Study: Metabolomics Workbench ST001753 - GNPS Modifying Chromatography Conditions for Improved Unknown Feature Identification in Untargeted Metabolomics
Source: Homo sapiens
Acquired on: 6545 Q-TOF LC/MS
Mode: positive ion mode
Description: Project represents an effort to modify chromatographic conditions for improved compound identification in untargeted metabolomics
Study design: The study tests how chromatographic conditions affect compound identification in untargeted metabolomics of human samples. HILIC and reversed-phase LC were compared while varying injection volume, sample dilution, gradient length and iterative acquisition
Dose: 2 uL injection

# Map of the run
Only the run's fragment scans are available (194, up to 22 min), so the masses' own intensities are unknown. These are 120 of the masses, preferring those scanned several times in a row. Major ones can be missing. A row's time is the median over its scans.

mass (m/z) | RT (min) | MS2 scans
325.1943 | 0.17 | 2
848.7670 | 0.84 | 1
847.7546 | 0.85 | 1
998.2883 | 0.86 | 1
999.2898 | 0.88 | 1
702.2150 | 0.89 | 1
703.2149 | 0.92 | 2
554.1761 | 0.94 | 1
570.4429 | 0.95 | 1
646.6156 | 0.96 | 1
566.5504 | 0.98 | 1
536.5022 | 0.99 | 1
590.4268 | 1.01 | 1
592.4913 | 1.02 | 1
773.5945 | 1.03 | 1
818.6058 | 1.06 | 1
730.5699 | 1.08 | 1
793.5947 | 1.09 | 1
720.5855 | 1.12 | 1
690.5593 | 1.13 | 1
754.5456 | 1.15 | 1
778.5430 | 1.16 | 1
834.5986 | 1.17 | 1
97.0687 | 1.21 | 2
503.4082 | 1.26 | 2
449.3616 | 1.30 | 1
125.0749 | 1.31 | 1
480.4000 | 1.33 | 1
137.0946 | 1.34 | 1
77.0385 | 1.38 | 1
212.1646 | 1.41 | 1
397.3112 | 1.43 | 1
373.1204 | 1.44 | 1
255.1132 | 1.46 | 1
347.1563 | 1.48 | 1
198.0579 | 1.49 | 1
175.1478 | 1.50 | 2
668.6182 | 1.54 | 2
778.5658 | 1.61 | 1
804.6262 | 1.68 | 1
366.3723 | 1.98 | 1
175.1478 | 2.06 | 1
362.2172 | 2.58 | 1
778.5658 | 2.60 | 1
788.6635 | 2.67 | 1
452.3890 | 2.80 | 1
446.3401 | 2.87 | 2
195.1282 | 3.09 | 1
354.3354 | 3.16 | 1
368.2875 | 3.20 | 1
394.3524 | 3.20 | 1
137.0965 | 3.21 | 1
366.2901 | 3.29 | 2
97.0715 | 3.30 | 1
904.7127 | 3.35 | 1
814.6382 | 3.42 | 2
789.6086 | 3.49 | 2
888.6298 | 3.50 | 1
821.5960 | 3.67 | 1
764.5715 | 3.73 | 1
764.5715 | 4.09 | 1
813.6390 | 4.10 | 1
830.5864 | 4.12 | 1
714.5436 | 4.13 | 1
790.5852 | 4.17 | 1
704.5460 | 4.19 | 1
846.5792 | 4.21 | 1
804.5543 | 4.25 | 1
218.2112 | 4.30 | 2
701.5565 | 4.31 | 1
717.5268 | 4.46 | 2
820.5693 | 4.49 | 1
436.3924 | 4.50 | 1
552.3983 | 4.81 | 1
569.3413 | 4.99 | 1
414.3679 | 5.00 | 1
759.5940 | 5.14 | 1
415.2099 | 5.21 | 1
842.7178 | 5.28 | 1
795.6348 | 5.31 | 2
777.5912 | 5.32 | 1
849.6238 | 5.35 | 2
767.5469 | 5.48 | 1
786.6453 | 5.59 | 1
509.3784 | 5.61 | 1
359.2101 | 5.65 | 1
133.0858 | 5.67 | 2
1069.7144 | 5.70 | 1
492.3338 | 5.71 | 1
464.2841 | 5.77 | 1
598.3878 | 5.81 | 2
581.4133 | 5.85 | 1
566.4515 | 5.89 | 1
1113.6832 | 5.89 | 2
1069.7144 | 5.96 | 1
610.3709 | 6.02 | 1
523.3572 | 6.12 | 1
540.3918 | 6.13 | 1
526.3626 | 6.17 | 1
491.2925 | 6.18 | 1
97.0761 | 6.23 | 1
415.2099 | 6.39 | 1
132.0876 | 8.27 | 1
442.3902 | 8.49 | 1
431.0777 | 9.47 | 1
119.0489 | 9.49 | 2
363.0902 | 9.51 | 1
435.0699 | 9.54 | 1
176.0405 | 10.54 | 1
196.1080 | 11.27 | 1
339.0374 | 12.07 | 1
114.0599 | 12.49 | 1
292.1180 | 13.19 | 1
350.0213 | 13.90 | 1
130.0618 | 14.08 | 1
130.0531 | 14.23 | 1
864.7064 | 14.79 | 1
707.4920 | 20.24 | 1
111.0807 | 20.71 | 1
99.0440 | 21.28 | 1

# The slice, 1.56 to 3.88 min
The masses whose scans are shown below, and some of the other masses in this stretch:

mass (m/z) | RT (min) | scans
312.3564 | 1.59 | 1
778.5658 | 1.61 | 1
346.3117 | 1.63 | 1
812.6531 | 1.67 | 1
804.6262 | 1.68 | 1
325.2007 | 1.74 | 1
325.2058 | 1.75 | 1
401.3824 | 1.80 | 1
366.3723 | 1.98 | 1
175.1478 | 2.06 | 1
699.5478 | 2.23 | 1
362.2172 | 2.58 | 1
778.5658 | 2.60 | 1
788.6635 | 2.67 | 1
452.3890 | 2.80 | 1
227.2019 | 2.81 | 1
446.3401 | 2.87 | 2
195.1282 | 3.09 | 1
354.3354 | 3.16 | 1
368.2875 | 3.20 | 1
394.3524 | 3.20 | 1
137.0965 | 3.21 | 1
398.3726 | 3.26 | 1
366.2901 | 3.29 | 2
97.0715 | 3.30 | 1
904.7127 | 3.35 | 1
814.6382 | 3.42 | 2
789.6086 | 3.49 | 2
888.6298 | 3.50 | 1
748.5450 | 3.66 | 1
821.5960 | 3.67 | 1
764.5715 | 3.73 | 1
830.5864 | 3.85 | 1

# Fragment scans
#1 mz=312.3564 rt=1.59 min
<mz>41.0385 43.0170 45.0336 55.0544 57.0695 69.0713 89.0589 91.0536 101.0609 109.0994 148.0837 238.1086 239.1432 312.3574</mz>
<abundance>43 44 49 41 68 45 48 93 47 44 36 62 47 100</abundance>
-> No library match. Formula: undetermined. Low-mass fragments fit 91.0536 C7H7+, 89.0589 C4H9O2+, 57.0695 C4H9+, 45.0336 C2H5O+, 43.0170 C2H3O+.

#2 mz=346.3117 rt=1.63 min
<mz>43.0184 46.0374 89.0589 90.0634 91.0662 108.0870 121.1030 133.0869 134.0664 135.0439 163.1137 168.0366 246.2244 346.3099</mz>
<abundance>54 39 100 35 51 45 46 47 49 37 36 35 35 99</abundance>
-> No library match. Formula: undetermined. Low-mass fragments fit 89.0589 C4H9O2+, 43.0184 C2H3O+.

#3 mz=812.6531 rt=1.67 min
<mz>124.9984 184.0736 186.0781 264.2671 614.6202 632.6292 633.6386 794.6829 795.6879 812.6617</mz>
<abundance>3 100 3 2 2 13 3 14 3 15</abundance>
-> Ion formula probably C47H91NO7P+. Confidence 0.53.

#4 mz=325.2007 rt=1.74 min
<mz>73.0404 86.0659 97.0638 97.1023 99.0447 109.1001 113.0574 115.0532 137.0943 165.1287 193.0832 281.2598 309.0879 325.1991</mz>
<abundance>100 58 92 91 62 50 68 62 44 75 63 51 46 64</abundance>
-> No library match. Formula: undetermined. Low-mass fragments fit 99.0447 C5H7O2+, 73.0404 C2H5N2O+.

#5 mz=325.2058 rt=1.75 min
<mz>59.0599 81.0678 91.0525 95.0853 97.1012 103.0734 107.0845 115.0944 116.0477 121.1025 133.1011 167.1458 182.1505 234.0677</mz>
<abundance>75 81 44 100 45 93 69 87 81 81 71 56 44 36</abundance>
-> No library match. Formula: undetermined. Low-mass fragments fit 133.1011 C10H13+, 97.1012 C7H13+, 95.0853 C7H11+, 59.0599 C2H7N2+.

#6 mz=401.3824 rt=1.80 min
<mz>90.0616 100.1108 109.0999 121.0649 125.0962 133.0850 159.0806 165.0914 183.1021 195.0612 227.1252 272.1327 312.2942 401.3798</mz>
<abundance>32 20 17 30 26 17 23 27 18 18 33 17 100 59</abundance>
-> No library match. Formula: undetermined. Low-mass fragments fit 100.1108 C6H14N+.

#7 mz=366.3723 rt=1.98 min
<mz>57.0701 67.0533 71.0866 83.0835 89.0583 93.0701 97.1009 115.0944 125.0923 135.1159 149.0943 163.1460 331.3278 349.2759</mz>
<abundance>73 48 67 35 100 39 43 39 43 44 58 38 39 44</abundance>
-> Ion formula probably C24H48NO+. Much of the strong signal is not assigned to this ion.

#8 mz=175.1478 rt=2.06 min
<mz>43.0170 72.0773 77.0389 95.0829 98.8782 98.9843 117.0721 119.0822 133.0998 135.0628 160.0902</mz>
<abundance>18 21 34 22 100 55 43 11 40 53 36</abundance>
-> Ion formula probably C13H19+. The call may need more than this one scan. Much of the strong signal is not assigned to this ion.

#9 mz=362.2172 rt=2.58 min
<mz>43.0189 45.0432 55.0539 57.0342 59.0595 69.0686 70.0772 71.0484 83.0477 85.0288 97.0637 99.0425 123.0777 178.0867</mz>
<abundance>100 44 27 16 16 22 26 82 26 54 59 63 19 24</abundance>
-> Ion formula probably C17H32NO7+. The call may need more than this one scan. Confidence 0.63.

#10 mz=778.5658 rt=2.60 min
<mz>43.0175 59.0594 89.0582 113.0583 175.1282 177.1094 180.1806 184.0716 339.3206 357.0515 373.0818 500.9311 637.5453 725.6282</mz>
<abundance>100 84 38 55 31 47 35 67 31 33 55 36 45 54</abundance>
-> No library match. Formula: undetermined. Neutral losses: C2H8NO4P to 637.5453. Low-mass fragments fit 59.0594 C2H7N2+, 43.0175 C2H3O+.

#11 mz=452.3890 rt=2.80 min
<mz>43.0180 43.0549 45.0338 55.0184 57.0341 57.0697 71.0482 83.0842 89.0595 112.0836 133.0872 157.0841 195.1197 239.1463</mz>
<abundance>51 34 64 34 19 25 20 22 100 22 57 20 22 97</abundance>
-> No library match. Formula: undetermined. Low-mass fragments fit 89.0595 C4H9O2+, 55.0184 C3H3O+, 45.0338 C2H5O+, 43.0549 C3H7+, 43.0180 C2H3O+.

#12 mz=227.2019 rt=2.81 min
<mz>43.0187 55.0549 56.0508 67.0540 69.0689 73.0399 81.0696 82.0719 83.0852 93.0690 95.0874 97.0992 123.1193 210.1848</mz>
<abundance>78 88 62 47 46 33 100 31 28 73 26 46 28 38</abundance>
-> Ion formula probably C14H27O2+. Confidence 0.71.

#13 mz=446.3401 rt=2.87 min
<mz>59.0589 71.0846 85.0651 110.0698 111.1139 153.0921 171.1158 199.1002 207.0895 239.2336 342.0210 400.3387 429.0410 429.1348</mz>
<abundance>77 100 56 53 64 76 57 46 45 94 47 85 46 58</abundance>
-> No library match. Formula: undetermined. Low-mass fragments fit 71.0846 C5H11+.

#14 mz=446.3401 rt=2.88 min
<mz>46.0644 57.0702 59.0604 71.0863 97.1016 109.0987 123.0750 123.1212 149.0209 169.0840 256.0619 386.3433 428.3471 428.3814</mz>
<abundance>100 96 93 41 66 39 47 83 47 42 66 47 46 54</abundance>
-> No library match. Formula: undetermined. Low-mass fragments fit 97.1016 C7H13+, 71.0863 C5H11+, 59.0604 C2H7N2+, 57.0702 C4H9+, 46.0644 C2H8N+.

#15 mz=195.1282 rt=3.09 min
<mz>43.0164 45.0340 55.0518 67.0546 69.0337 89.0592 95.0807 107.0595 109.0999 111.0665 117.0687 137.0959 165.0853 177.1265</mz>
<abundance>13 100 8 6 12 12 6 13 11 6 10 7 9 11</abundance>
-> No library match. Formula: undetermined. Low-mass fragments fit 45.0340 C2H5O+.

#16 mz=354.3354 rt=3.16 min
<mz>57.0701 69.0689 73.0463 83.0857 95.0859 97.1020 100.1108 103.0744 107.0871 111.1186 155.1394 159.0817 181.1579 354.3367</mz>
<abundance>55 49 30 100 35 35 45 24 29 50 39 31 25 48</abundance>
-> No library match. Formula: undetermined. Low-mass fragments fit 100.1108 C6H14N+, 97.1020 C7H13+, 83.0857 C6H11+, 69.0689 C5H9+, 57.0701 C4H9+.

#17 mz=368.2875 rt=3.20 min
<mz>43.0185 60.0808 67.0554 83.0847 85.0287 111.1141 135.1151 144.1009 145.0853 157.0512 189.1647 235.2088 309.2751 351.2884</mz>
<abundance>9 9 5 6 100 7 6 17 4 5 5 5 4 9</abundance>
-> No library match. Formula: undetermined. Low-mass fragments fit 85.0287 C4H5O2+, 83.0847 C6H11+, 60.0808 C3H10N+, 43.0185 C2H3O+.

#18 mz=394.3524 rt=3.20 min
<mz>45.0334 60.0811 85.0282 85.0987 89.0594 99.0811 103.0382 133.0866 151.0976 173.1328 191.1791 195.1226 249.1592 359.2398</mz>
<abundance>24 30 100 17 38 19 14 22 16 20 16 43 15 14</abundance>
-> Ion formula probably C21H48NO5+. Confidence 0.57.

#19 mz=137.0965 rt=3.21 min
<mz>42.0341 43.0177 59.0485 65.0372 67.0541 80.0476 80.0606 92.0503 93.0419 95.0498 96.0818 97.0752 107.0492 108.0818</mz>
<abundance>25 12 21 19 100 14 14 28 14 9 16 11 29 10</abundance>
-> Ion formula probably C9H13O+. Confidence 0.88.

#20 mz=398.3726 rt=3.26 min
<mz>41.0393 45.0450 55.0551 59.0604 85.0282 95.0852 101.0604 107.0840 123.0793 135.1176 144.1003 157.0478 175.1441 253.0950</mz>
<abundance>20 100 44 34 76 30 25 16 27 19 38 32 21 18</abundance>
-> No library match. Formula: undetermined. Low-mass fragments fit 101.0604 C5H9O2+, 95.0852 C7H11+, 85.0282 C4H5O2+, 59.0604 C2H7N2+, 55.0551 C4H7+.

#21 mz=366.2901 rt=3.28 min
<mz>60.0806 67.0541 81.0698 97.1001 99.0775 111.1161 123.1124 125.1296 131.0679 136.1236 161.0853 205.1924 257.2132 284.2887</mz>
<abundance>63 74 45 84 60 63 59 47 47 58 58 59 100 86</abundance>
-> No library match. Formula: undetermined. Low-mass fragments fit 111.1161 C8H15+, 97.1001 C7H13+, 81.0698 C6H9+, 67.0541 C5H7+, 60.0806 C3H10N+.

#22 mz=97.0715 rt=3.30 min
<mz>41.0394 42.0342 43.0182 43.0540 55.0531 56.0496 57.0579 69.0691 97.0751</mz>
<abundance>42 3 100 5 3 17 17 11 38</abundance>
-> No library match. Formula: undetermined.

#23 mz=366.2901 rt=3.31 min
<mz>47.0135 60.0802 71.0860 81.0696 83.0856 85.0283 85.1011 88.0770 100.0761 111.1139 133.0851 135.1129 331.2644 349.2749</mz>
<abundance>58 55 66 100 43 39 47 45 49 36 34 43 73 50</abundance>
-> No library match. Formula: undetermined. Low-mass fragments fit 100.0761 C5H10NO+, 85.1011 C6H13+, 81.0696 C6H9+, 71.0860 C5H11+, 60.0802 C3H10N+.

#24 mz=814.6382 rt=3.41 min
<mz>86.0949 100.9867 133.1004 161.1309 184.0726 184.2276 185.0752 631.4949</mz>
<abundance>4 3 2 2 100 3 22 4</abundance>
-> Ion C46H89NO8P+, likely [M+H]+ of C46H88NO8P; structure open. Confidence 0.96. Class: Glycerophospholipids.

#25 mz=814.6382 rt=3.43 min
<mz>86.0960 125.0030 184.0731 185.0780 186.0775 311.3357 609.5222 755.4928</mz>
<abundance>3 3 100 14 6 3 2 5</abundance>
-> Ion C46H89NO8P+, likely [M+H]+ of C46H88NO8P; structure open. Confidence 0.96. Class: Glycerophospholipids.

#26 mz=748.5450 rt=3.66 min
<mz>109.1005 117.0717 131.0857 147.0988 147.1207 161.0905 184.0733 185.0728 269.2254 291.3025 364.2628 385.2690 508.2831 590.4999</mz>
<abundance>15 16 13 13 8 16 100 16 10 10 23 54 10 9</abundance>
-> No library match. Formula: undetermined. Low-mass fragments fit 131.0857 C10H11+, 109.1005 C8H13+.

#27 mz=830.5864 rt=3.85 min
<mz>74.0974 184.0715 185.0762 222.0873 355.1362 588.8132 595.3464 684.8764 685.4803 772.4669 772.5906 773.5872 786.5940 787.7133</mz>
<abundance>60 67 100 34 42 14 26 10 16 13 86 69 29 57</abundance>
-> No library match. Formula: undetermined. Neutral losses: CO2 to 786.5940. Low-mass fragments fit 74.0974 C4H12N+.

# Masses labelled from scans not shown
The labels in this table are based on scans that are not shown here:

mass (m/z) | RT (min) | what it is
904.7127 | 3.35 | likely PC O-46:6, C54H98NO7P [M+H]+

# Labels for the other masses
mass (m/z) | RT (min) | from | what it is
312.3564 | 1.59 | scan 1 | not assigned
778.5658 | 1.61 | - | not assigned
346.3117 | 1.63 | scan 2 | not assigned
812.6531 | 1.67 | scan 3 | tentatively C47H91NO7P+
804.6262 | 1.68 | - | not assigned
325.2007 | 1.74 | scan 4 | not assigned
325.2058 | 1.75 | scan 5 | not assigned
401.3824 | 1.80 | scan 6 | not assigned
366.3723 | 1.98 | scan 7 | tentatively C24H48NO+ (the spectrum may be mixed)
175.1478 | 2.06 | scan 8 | tentatively C13H19+ (the spectrum may be mixed)
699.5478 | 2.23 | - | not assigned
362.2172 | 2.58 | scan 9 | tentatively C17H32NO7+
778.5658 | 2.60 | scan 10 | not assigned
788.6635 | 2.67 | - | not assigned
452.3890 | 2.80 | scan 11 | not assigned
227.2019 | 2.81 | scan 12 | tentatively C14H27O2+
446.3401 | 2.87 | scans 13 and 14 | not assigned
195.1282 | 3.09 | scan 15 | not assigned
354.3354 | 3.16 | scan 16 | not assigned
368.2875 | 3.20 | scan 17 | not assigned
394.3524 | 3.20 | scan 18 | tentatively C21H48NO5+
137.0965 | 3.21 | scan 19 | tentatively C9H13O+
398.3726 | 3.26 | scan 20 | not assigned
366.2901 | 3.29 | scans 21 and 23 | not assigned
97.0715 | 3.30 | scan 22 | not assigned
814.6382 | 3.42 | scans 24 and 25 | probably C46H88NO8P [M+H]+
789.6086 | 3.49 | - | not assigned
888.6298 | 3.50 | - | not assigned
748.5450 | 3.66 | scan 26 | not assigned
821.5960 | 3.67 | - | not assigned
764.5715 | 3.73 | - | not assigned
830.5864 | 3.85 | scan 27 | not assigned